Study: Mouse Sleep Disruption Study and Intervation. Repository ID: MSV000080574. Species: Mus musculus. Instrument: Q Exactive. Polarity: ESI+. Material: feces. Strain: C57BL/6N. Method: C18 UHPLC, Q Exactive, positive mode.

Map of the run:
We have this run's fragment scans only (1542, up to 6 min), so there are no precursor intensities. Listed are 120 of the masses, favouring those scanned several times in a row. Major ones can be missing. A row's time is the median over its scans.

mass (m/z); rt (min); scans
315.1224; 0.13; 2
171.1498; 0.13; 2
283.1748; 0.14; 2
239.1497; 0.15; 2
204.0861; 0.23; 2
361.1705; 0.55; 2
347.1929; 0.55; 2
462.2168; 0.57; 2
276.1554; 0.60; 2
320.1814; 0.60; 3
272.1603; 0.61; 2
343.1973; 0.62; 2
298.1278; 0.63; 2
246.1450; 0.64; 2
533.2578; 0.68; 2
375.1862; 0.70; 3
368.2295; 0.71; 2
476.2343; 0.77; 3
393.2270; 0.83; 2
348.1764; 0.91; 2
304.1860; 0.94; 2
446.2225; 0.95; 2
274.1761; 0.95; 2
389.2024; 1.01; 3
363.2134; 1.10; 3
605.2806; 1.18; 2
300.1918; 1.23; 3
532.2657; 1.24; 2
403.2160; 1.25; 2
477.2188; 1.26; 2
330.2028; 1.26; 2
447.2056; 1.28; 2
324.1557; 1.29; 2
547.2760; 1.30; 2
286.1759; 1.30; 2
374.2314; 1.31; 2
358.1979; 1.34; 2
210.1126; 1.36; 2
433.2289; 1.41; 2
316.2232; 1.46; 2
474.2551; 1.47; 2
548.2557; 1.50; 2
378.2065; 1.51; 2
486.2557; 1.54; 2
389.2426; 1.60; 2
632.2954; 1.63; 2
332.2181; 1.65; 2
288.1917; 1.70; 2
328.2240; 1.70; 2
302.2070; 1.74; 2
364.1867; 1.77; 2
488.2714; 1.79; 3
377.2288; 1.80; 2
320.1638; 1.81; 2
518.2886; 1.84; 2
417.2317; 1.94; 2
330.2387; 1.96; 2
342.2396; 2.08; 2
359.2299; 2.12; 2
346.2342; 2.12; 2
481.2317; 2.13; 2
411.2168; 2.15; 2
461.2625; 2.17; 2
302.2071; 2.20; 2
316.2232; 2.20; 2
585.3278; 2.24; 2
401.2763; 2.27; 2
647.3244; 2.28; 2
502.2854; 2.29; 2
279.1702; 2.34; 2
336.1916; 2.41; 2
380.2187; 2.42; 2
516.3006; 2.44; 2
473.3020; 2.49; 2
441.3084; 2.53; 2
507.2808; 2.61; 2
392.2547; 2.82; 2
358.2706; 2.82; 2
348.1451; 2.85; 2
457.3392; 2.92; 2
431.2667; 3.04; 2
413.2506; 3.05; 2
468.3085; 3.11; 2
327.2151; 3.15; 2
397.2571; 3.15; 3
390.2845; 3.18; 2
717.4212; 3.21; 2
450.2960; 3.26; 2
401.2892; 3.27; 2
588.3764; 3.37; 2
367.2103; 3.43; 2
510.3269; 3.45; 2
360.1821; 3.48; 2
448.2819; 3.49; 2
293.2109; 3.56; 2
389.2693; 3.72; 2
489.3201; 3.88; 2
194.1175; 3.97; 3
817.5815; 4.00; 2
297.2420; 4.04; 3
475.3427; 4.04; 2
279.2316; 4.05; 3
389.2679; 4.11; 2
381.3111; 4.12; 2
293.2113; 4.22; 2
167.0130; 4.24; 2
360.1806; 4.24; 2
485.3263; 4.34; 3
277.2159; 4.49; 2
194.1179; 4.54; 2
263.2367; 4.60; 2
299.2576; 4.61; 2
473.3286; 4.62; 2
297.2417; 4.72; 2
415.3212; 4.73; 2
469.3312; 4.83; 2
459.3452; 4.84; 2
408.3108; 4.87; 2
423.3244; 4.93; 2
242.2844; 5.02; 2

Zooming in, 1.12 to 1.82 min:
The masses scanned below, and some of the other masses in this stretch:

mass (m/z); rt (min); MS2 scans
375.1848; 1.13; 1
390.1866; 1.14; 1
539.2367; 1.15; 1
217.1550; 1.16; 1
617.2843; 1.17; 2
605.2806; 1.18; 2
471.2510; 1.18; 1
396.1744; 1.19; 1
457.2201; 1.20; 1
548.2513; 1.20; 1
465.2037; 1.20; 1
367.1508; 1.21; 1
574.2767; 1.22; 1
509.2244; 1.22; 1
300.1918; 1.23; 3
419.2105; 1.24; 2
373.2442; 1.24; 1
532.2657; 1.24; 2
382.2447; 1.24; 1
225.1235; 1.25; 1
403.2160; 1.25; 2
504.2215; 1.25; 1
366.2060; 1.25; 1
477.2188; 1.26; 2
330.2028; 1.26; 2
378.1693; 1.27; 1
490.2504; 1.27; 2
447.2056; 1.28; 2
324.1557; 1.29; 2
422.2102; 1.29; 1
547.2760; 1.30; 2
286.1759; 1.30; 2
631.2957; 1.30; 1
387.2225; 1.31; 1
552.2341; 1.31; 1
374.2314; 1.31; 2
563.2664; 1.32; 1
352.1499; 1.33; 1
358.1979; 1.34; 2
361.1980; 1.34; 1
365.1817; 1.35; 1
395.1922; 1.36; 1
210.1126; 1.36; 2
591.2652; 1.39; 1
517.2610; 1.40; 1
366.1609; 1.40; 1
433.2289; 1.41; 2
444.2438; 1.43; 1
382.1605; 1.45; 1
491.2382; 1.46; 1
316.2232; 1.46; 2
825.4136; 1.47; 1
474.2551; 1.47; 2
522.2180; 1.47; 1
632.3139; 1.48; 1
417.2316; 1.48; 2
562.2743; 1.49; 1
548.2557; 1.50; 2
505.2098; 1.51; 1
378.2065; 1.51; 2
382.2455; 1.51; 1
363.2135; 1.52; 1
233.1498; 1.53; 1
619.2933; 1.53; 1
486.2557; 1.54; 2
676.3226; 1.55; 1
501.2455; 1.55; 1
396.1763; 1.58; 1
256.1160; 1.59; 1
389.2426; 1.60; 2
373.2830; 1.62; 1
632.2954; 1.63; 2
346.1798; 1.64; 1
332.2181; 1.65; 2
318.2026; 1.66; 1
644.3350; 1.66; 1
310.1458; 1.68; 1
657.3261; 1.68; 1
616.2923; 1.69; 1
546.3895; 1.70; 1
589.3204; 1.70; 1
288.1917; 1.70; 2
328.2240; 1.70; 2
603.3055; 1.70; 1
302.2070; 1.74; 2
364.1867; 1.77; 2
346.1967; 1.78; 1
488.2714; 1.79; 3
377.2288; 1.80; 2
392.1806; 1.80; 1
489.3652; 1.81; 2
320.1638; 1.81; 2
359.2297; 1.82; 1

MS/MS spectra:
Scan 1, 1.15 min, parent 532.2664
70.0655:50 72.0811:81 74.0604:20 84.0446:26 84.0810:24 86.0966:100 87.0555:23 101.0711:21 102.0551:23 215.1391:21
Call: By mass alone: 102.0551 C4H8NO2+, 101.0711 C4H9N2O+, 87.0555 C3H7N2O+, 86.0966 C5H12N+, 84.0810 C5H10N+, 84.0446 C4H6NO+, 74.0604 C3H8NO+, 72.0811 C4H10N+, 70.0655 C4H8N+.

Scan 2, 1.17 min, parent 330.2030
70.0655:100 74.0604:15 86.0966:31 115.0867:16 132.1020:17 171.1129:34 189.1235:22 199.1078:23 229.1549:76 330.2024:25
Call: C15H28N3O5+; most likely C15H27N3O5 as [M+H]+. No structure assigned. Estimated probability 0.95. Class: Carboxylic acids and derivatives.
Ranked candidates for C15H27N3O5 [M+H]+: Thr-Ile-Pro, CCC(C)C(NC(=O)C(N)C(C)O)C(=O)N1CCCC1C(=O)O (0.18) | Thr-Pro-Ile, CCC(C)C(NC(=O)C1CCCN1C(=O)C(N)C(C)O)C(=O)O (0.04) | something else (0.78)
Fragment ions: 70.0655 C4H8N+ | 74.0604 C3H8NO+ | 86.0966 C5H12N+ | 115.0867 C5H11N2O+ | 132.1020 C6H14NO2+ | 171.1129 C8H15N2O2+ | 189.1235 C8H17N2O3+ | 199.1078 C9H15N2O3+ | 229.1549 C11H21N2O3+ | 330.2024 precursor

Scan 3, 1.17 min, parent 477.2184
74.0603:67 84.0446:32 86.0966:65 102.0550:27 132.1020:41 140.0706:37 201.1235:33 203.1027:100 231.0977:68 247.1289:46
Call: C19H33N4O10+; most likely C19H32N4O10 as [M+H]+. No structure assigned. Estimated probability 0.80.
Fragment ions: 74.0603 C3H8NO+ | 84.0446 C4H6NO+ | 86.0966 C5H12N+ | 102.0550 C4H8NO2+ | 132.1020 C6H14NO2+ | 140.0706 C7H10NO2+ | 201.1235 C9H17N2O3+ | 203.1027 C8H15N2O4+ | 231.0977 C9H15N2O5+ | 247.1289 C10H19N2O5+

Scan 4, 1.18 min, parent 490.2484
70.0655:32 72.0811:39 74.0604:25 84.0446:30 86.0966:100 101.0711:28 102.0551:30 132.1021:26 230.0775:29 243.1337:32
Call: By mass alone: 132.1021 C6H14NO2+, 102.0551 C4H8NO2+, 101.0711 C4H9N2O+, 86.0966 C5H12N+, 84.0446 C4H6NO+, 74.0604 C3H8NO+, 72.0811 C4H10N+, 70.0655 C4H8N+.

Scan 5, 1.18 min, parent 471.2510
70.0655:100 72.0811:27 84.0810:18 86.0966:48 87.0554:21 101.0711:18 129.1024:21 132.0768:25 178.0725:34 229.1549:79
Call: By mass alone: 101.0711 C4H9N2O+, 87.0554 C3H7N2O+, 86.0966 C5H12N+, 84.0810 C5H10N+, 72.0811 C4H10N+, 70.0655 C4H8N+.

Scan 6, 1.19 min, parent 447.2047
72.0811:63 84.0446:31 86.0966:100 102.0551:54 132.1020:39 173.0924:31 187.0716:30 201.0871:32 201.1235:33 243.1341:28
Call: By mass alone: 173.0924 C7H13N2O3+, 102.0551 C4H8NO2+, 86.0966 C5H12N+, 84.0446 C4H6NO+, 72.0811 C4H10N+.

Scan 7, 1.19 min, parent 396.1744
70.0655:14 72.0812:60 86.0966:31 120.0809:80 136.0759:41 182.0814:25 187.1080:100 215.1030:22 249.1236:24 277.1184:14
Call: [M+H]+ of C18H25N3O7; a weak lead is Asp-Val-Tyr, CC(C)C(NC(=O)C(N)CC(=O)O)C(=O)NC(Cc1ccc(O)cc1)C(=O)O or something close to it. Estimated probability 0.60.
Fragment ions: 70.0655 C4H8N+ | 72.0812 C4H10N+ | 86.0966 C5H12N+ | 136.0759 C8H10NO+ | 182.0814 C9H12NO3+ | 187.1080 C8H15N2O3+ | 215.1030 C9H15N2O4+ | 249.1236 C13H17N2O3+ | 277.1184 C14H17N2O4+

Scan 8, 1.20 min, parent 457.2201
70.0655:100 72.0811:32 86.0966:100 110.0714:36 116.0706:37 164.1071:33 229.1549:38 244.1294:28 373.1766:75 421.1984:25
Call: Losses from the precursor: 2 H2O to 421.1984. By mass alone: 116.0706 C5H10NO2+, 86.0966 C5H12N+, 72.0811 C4H10N+, 70.0655 C4H8N+.

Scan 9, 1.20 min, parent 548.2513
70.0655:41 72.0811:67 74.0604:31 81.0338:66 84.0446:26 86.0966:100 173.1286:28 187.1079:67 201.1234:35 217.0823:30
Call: By mass alone: 86.0966 C5H12N+, 84.0446 C4H6NO+, 81.0338 C5H5O+, 74.0604 C3H8NO+, 72.0811 C4H10N+, 70.0655 C4H8N+.

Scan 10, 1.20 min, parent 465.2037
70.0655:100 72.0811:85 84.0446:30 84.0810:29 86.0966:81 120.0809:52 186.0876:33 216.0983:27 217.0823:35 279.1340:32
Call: C18H33N4O8S+; most likely C18H32N4O8S as [M+H]+. No structure assigned. A better scan would help confirm this. Estimated probability 0.89.
Ranked candidates for C18H32N4O8S [M+H]+: CSCCC(NC(=O)C(N)CC(=O)O)C(=O)NC(C(=O)NC(C(=O)O)C(C)O)C(C)C (in silico) (0.12) | something else (0.88)
Fragment ions: 70.0655 C4H8N+ | 72.0811 C4H10N+ | 84.0446 C4H6NO+ | 84.0810 C5H10N+ | 86.0966 C5H12N+ | 186.0876 C7H12N3O3+ | 216.0983 C8H14N3O4+ | 217.0823 C8H13N2O5+ | 279.1340 C14H19N2O4+

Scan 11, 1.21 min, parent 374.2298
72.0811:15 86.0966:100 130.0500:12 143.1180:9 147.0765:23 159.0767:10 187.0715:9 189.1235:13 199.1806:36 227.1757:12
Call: C17H32N3O6+; most likely C17H31N3O6 as [M+H]+. No structure assigned. Estimated probability 0.99.
Ranked candidates for C17H31N3O6 [M+H]+: Leu-Leu-Glu, CC(C)CC(N)C(=O)NC(CC(C)C)C(=O)NC(CCC(=O)O)C(=O)O (0.11) | Ile-Leu-Glu, CCC(C)C(N)C(=O)NC(CC(C)C)C(=O)NC(CCC(=O)O)C(=O)O (0.06) | Ile-Ile-Glu, CCC(C)C(N)C(=O)NC(C(=O)NC(CCC(=O)O)C(=O)O)C(C)CC (0.04) | something else (0.79)
Fragment ions: 72.0811 C4H10N+ | 86.0966 C5H12N+ | 130.0500 C5H8NO3+ | 143.1180 C7H15N2O+ | 147.0765 C5H11N2O3+ | 159.0767 C6H11N2O3+ | 187.0715 C7H11N2O4+ | 189.1235 C8H17N2O3+ | 199.1806 C11H23N2O+ | 227.1757 C12H23N2O2+

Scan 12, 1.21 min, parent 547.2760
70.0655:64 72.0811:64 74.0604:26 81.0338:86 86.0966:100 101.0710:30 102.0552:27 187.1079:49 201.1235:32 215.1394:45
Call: Tentative composition C22H39N6O10+. This ion alone may not settle the call. Estimated probability 0.59.
Fragment ions: 70.0655 C4H8N+ | 72.0811 C4H10N+ | 74.0604 C3H8NO+ | 81.0338 C5H5O+ | 86.0966 C5H12N+ | 101.0710 C4H9N2O+ | 102.0552 C4H8NO2+ | 187.1079 C8H15N2O3+ | 201.1235 C9H17N2O3+ | 215.1394 C10H19N2O3+

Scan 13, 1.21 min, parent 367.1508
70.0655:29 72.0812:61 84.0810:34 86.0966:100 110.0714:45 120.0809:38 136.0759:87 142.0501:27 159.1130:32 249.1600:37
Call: Tentative composition C17H23N2O7+. A better scan would help confirm this. Estimated probability 0.68.
Fragment ions: 70.0655 C4H8N+ | 72.0812 C4H10N+ | 84.0810 C5H10N+ | 86.0966 C5H12N+ | 136.0759 C8H10NO+ | 142.0501 C6H8NO3+ | 159.1130 C7H15N2O2+ | 249.1600 C14H21N2O2+

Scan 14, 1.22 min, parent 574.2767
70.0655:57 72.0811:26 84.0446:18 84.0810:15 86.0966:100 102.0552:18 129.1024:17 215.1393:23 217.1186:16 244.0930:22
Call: Tentative formulas, best first: C29H40N3O9+ 0.09. By mass alone: 102.0552 C4H8NO2+, 86.0966 C5H12N+, 84.0810 C5H10N+, 84.0446 C4H6NO+, 72.0811 C4H10N+, 70.0655 C4H8N+.

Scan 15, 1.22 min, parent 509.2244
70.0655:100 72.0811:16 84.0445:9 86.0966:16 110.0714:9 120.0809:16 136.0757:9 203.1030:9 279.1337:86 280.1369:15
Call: Tentative formulas, best first: C23H33N4O9+ 0.09. By mass alone: 110.0714 C5H8N3+, 86.0966 C5H12N+, 84.0445 C4H6NO+, 72.0811 C4H10N+, 70.0655 C4H8N+.

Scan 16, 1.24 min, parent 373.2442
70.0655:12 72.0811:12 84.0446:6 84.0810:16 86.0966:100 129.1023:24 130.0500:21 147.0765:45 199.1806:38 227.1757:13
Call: [M+H]+ of C17H32N4O5; a weak lead is Ile-Ile-Gln, CCC(C)C(N)C(=O)NC(C(=O)NC(CCC(N)=O)C(=O)O)C(C)CC or something close to it. Estimated probability 0.52. Class: Polypeptides.
Ranked candidates for C17H32N4O5 [M+H]+: Ile-Ile-Gln, CCC(C)C(N)C(=O)NC(C(=O)NC(CCC(N)=O)C(=O)O)C(C)CC (0.12) | Ile-Leu-Gln, CCC(C)C(N)C(=O)NC(CC(C)C)C(=O)NC(CCC(N)=O)C(=O)O (0.04) | Leu-Leu-Gln, CC(C)CC(N)C(=O)NC(CC(C)C)C(=O)NC(CCC(N)=O)C(=O)O (0.03) | something else (0.81)
Fragment ions: 70.0655 C4H8N+ | 72.0811 C4H10N+ | 84.0446 C4H6NO+ | 84.0810 C5H10N+ | 86.0966 C5H12N+ | 130.0500 C5H8NO3+ | 147.0765 C5H11N2O3+ | 199.1806 C11H23N2O+ | 227.1757 C12H23N2O2+

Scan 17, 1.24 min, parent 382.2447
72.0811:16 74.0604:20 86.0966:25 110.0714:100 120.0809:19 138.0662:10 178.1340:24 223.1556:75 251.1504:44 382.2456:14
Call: [M+H]+ of C18H31N5O4; a weak lead is CCC(C)C(NC(=O)C(Cc1cnc[nH]1)NC(=O)C(N)CC(C)C)C(=O)O or something close to it. Estimated probability 0.52. Class: Polypeptides.
Fragment ions: 72.0811 C4H10N+ | 74.0604 C3H8NO+ | 86.0966 C5H12N+ | 110.0714 C5H8N3+ | 138.0662 C6H8N3O+ | 178.1340 C10H16N3+ | 223.1556 C11H19N4O+ | 251.1504 C12H19N4O2+ | 382.2456 precursor

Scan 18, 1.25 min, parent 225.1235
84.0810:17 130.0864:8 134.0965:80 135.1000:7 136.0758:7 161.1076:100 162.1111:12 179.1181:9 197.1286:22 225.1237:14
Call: C11H17N2O3+; most likely C11H16N2O3 as [M+H]+. No structure assigned. Estimated probability 0.81. Class: Carboxylic acids and derivatives.
Ranked candidates for C11H16N2O3 [M+H]+: 2-amino-6-(2-formylpyrrol-1-yl)hexanoic acid, NC(CCCCn1cccc1C=O)C(=O)O (0.20) | O=CNC(CCCCn1cccc1)C(=O)O (in silico) (0.05) | something else (0.75)
Fragment ions: 84.0810 C5H10N+ | 130.0864 C6H12NO2+ (C5H5NO lost) | 134.0965 C9H12N+ (C2H5NO3 lost) | 136.0758 C8H10NO+ (C3H7NO2 lost) | 161.1076 C10H13N2+ (CH2O2 + H2O lost) | 179.1181 C10H15N2O+ (CH2O2 lost) | 197.1286 C10H17N2O2+ (CO lost) | 225.1237 precursor

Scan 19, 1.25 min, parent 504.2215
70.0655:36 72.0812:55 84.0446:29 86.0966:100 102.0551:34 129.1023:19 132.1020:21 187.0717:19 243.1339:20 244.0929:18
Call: By mass alone: 102.0551 C4H8NO2+, 86.0966 C5H12N+, 84.0446 C4H6NO+, 72.0812 C4H10N+, 70.0655 C4H8N+.

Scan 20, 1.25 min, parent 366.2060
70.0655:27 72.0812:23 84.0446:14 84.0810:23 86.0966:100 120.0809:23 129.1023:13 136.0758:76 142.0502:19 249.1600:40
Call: Tentative formulas, best first: C15H32N3O5S+ 0.19. By mass alone: 142.0502 C6H8NO3+, 86.0966 C5H12N+, 84.0810 C5H10N+, 84.0446 C4H6NO+, 72.0812 C4H10N+, 70.0655 C4H8N+.

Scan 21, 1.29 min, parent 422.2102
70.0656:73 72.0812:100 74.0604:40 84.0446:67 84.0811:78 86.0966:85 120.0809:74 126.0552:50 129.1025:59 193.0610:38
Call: Tentative formulas, best first: C21H32N3O4S+ 0.19. By mass alone: 126.0552 C6H8NO2+, 86.0966 C5H12N+, 84.0811 C5H10N+, 84.0446 C4H6NO+, 74.0604 C3H8NO+, 72.0812 C4H10N+, 70.0656 C4H8N+.

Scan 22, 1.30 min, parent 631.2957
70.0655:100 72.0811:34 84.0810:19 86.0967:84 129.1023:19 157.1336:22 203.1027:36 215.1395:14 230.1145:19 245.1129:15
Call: By mass alone: 86.0967 C5H12N+, 84.0810 C5H10N+, 72.0811 C4H10N+, 70.0655 C4H8N+.

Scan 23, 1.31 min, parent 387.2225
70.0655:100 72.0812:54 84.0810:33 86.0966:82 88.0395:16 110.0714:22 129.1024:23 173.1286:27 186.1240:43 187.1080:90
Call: C17H31N4O6+; most likely C17H30N4O6 as [M+H]+. No structure assigned. Estimated probability 0.70.
Fragment ions: 70.0655 C4H8N+ | 72.0812 C4H10N+ | 84.0810 C5H10N+ | 86.0966 C5H12N+ | 88.0395 C3H6NO2+ | 110.0714 C5H8N3+ | 173.1286 C8H17N2O2+ | 186.1240 C8H16N3O2+ | 187.1080 C8H15N2O3+

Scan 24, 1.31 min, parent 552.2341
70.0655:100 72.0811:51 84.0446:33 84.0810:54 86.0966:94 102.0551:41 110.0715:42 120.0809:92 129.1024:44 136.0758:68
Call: By mass alone: 102.0551 C4H8NO2+, 86.0966 C5H12N+, 84.0810 C5H10N+, 84.0446 C4H6NO+, 72.0811 C4H10N+, 70.0655 C4H8N+.

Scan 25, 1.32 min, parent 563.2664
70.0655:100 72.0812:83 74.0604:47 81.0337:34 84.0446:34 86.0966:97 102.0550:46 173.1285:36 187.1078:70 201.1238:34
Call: Tentative formulas, best first: C21H43N2O15+ 0.21. By mass alone: 102.0550 C4H8NO2+, 86.0966 C5H12N+, 84.0446 C4H6NO+, 81.0337 C5H5O+, 74.0604 C3H8NO+, 72.0812 C4H10N+, 70.0655 C4H8N+.

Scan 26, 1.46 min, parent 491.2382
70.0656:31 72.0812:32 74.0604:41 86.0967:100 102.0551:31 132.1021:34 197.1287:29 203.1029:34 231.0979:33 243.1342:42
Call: Tentative formulas, best first: C25H35N2O8+ 0.17. By mass alone: 132.1021 C6H14NO2+, 102.0551 C4H8NO2+, 86.0967 C5H12N+, 74.0604 C3H8NO+, 72.0812 C4H10N+, 70.0656 C4H8N+.

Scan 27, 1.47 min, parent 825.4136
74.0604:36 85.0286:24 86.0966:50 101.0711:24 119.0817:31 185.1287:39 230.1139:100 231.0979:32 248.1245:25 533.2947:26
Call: By mass alone: 119.0817 C4H11N2O2+, 101.0711 C4H9N2O+, 86.0966 C5H12N+, 85.0286 C4H5O2+, 74.0604 C3H8NO+.

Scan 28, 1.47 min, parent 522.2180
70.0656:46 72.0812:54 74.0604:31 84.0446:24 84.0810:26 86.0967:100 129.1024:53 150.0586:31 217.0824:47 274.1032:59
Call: By mass alone: 86.0967 C5H12N+, 84.0810 C5H10N+, 84.0446 C4H6NO+, 74.0604 C3H8NO+, 72.0812 C4H10N+, 70.0656 C4H8N+.

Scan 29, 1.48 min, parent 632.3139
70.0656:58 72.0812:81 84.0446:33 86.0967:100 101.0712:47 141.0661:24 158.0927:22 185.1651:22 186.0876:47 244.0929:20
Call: Tentative formulas, best first: C27H46N5O12+ 0.10. By mass alone: 141.0661 C6H9N2O2+, 101.0712 C4H9N2O+, 86.0967 C5H12N+, 84.0446 C4H6NO+, 72.0812 C4H10N+, 70.0656 C4H8N+.

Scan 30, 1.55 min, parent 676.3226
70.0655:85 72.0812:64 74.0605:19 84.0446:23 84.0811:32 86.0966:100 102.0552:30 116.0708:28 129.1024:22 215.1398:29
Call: By mass alone: 116.0708 C5H10NO2+, 102.0552 C4H8NO2+, 86.0966 C5H12N+, 84.0811 C5H10N+, 84.0446 C4H6NO+, 74.0605 C3H8NO+, 72.0812 C4H10N+, 70.0655 C4H8N+.

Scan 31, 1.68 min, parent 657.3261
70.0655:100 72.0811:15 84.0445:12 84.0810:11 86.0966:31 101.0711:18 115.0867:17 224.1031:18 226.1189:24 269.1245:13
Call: By mass alone: 115.0867 C5H11N2O+, 101.0711 C4H9N2O+, 86.0966 C5H12N+, 84.0810 C5H10N+, 84.0445 C4H6NO+, 72.0811 C4H10N+, 70.0655 C4H8N+.

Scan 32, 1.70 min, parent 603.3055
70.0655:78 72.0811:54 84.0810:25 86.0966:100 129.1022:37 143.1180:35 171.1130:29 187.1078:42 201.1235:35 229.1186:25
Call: By mass alone: 86.0966 C5H12N+, 84.0810 C5H10N+, 72.0811 C4H10N+, 70.0655 C4H8N+.

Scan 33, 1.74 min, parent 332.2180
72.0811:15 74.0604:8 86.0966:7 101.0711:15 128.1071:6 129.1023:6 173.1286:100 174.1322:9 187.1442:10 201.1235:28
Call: C15H30N3O5+; most likely C15H29N3O5 as [M+H]+. No structure assigned. Estimated probability 0.98.
Ranked candidates for C15H29N3O5 [M+H]+: Thr-Val-Leu, CC(C)CC(NC(=O)C(NC(=O)C(N)C(C)O)C(C)C)C(=O)O (0.20) | Thr-Val-Ile, CCC(C)C(NC(=O)C(NC(=O)C(N)C(C)O)C(C)C)C(=O)O (0.14) | something else (0.66)
Fragment ions: 72.0811 C4H10N+ | 74.0604 C3H8NO+ | 86.0966 C5H12N+ | 101.0711 C4H9N2O+ | 128.1071 C7H14NO+ | 173.1286 C8H17N2O2+ | 187.1442 C9H19N2O2+ | 201.1235 C9H17N2O3+

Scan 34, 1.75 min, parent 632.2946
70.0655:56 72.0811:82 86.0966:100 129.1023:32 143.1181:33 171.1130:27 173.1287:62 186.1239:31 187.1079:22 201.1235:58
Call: By mass alone: 143.1181 C7H15N2O+, 86.0966 C5H12N+, 72.0811 C4H10N+, 70.0655 C4H8N+.

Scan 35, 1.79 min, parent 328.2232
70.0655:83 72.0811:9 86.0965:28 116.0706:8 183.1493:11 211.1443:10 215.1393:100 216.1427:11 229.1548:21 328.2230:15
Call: C16H30N3O4+; most likely C16H29N3O4 as [M+H]+. No structure assigned. Estimated probability 1.00. Class: Carboxylic acids and derivatives.
Ranked candidates for C16H29N3O4 [M+H]+: Ile-Pro-Val, CCC(C)C(N)C(=O)N1CCCC1C(=O)NC(C(=O)O)C(C)C (0.28) | Leu-Pro-Val, CC(C)CC(N)C(=O)N1CCCC1C(=O)NC(C(=O)O)C(C)C (0.10) | CCC(C)C(NC(=O)C1CCCN1C(=O)C(N)C(C)C)C(=O)O (0.03) | something else (0.59)
Fragment ions: 70.0655 C4H8N+ | 72.0811 C4H10N+ | 86.0965 C5H12N+ | 116.0706 C5H10NO2+ | 183.1493 C10H19N2O+ | 211.1443 C11H19N2O2+ | 215.1393 C10H19N2O3+ | 229.1548 C11H21N2O3+ (C5H9NO lost) | 328.2230 precursor

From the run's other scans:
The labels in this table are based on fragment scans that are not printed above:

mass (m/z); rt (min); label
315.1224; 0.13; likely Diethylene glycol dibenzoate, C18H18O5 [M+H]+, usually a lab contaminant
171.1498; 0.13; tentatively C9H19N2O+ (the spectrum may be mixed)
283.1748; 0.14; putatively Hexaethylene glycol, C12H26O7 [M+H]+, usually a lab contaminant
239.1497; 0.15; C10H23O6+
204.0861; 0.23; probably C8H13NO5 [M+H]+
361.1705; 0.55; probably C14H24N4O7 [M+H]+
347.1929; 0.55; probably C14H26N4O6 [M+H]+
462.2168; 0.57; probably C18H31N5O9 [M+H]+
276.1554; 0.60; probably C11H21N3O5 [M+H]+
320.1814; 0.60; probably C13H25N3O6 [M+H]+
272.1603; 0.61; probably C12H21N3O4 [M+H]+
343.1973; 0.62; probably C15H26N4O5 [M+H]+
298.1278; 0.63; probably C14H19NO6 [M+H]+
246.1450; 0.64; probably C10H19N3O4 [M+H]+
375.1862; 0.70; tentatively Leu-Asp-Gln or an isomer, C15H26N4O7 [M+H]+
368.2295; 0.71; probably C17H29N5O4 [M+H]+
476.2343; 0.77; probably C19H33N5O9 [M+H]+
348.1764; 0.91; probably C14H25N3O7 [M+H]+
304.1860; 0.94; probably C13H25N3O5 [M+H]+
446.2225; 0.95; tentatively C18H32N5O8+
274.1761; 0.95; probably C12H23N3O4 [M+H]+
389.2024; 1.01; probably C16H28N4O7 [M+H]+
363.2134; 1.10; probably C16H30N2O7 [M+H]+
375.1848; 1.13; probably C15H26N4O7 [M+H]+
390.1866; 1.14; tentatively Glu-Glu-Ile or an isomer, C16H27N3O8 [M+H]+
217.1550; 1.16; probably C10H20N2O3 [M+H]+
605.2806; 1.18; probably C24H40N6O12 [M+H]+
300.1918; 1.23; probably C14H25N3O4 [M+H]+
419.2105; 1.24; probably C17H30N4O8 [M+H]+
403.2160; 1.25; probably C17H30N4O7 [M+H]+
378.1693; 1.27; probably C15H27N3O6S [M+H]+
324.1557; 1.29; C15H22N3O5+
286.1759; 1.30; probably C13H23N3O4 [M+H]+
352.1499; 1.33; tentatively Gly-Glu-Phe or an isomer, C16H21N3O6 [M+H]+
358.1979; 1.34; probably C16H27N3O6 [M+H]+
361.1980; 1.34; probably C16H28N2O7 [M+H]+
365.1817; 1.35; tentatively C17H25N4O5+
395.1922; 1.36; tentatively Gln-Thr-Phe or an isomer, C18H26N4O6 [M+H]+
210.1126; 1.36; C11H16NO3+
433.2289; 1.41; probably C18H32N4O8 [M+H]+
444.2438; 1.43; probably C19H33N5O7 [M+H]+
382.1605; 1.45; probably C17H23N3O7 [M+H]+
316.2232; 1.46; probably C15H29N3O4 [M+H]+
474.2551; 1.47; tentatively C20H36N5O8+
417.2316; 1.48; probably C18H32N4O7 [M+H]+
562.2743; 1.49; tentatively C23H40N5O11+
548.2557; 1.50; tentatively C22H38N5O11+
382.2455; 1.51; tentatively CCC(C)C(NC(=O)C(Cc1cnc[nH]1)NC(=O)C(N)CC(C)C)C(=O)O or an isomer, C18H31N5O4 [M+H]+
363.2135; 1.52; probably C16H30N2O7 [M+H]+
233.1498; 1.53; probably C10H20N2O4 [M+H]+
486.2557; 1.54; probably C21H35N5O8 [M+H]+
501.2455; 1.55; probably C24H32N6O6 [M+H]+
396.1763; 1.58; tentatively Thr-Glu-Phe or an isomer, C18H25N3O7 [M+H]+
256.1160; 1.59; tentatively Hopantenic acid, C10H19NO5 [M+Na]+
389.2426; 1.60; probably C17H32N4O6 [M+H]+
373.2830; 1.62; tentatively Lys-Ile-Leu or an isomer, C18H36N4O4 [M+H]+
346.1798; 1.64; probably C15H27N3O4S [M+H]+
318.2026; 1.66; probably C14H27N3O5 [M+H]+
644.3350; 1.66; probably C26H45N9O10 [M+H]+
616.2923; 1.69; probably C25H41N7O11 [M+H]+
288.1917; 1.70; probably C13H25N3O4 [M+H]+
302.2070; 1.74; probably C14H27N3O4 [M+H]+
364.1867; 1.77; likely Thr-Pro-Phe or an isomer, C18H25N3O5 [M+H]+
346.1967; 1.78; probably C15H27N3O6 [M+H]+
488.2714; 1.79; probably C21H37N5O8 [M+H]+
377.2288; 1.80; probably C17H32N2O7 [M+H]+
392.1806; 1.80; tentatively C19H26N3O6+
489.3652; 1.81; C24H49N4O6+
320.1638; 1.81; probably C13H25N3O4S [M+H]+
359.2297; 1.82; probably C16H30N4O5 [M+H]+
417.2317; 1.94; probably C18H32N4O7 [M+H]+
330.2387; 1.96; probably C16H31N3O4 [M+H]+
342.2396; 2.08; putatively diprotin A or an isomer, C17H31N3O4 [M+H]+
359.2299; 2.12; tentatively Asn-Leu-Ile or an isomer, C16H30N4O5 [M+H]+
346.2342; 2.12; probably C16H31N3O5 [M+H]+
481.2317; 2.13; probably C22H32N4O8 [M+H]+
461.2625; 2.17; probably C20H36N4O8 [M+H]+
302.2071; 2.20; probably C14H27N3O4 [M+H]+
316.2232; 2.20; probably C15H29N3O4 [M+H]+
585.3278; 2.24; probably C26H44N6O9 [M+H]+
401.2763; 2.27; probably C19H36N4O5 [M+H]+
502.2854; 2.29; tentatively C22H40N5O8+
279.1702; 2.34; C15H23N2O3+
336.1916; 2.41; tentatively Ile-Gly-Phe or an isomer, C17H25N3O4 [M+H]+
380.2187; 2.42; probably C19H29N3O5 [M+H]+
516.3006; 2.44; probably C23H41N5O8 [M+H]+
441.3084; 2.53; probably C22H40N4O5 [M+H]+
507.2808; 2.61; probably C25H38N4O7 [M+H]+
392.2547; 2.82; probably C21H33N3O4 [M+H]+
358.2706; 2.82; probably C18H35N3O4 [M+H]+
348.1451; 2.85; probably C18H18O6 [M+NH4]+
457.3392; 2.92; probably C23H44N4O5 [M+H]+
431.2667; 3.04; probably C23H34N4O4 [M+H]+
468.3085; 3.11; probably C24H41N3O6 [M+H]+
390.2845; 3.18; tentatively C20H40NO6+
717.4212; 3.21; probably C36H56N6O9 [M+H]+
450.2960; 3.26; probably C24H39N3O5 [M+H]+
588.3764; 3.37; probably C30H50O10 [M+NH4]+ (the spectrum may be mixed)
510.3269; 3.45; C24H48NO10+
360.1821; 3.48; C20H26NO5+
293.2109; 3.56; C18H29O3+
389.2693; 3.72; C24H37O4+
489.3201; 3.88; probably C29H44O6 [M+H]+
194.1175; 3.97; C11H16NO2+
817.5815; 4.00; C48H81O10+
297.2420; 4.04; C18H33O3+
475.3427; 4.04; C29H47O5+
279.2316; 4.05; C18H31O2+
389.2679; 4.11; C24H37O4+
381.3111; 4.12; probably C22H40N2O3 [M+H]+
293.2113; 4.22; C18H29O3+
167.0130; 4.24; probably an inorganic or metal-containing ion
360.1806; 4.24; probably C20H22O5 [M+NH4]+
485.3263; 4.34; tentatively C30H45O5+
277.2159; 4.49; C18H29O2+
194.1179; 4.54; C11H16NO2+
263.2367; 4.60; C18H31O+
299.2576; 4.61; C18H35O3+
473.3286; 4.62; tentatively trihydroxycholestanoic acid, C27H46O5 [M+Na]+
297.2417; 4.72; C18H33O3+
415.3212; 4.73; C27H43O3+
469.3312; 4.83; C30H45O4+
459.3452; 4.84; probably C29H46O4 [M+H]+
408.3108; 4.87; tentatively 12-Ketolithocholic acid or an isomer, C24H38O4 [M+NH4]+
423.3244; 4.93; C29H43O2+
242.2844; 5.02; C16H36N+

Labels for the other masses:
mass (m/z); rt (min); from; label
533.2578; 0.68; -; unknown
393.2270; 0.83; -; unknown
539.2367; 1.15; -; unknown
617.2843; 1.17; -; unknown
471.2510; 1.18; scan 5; unknown
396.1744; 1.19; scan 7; tentatively Asp-Val-Tyr or an isomer, C18H25N3O7 [M+H]+
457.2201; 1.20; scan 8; unknown
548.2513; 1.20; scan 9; unknown
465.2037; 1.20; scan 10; probably C18H32N4O8S [M+H]+
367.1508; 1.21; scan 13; tentatively C17H23N2O7+
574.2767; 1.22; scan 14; unknown
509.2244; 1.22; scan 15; unknown
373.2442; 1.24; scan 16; tentatively Ile-Ile-Gln or an isomer, C17H32N4O5 [M+H]+
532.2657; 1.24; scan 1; unknown
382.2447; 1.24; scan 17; tentatively CCC(C)C(NC(=O)C(Cc1cnc[nH]1)NC(=O)C(N)CC(C)C)C(=O)O or an isomer, C18H31N5O4 [M+H]+
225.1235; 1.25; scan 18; probably C11H16N2O3 [M+H]+
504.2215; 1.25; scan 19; unknown
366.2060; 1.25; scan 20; unknown
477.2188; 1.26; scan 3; probably C19H32N4O10 [M+H]+
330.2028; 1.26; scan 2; probably C15H27N3O5 [M+H]+
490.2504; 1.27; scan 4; unknown
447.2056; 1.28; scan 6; unknown
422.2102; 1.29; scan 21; unknown
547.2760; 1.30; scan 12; tentatively C22H39N6O10+
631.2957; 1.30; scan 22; unknown
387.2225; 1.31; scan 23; probably C17H30N4O6 [M+H]+
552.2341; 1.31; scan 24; unknown
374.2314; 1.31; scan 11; probably C17H31N3O6 [M+H]+
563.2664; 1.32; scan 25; unknown
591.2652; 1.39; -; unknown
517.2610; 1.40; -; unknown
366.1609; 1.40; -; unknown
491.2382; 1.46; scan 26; unknown
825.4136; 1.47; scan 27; unknown
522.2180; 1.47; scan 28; unknown
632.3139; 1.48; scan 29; unknown
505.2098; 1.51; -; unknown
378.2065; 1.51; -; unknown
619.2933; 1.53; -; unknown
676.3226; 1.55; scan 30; unknown
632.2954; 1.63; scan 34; unknown
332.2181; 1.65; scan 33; probably C15H29N3O5 [M+H]+
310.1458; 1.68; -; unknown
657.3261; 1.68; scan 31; unknown
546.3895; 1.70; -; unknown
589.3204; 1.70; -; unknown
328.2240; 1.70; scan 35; probably C16H29N3O4 [M+H]+
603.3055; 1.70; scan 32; unknown
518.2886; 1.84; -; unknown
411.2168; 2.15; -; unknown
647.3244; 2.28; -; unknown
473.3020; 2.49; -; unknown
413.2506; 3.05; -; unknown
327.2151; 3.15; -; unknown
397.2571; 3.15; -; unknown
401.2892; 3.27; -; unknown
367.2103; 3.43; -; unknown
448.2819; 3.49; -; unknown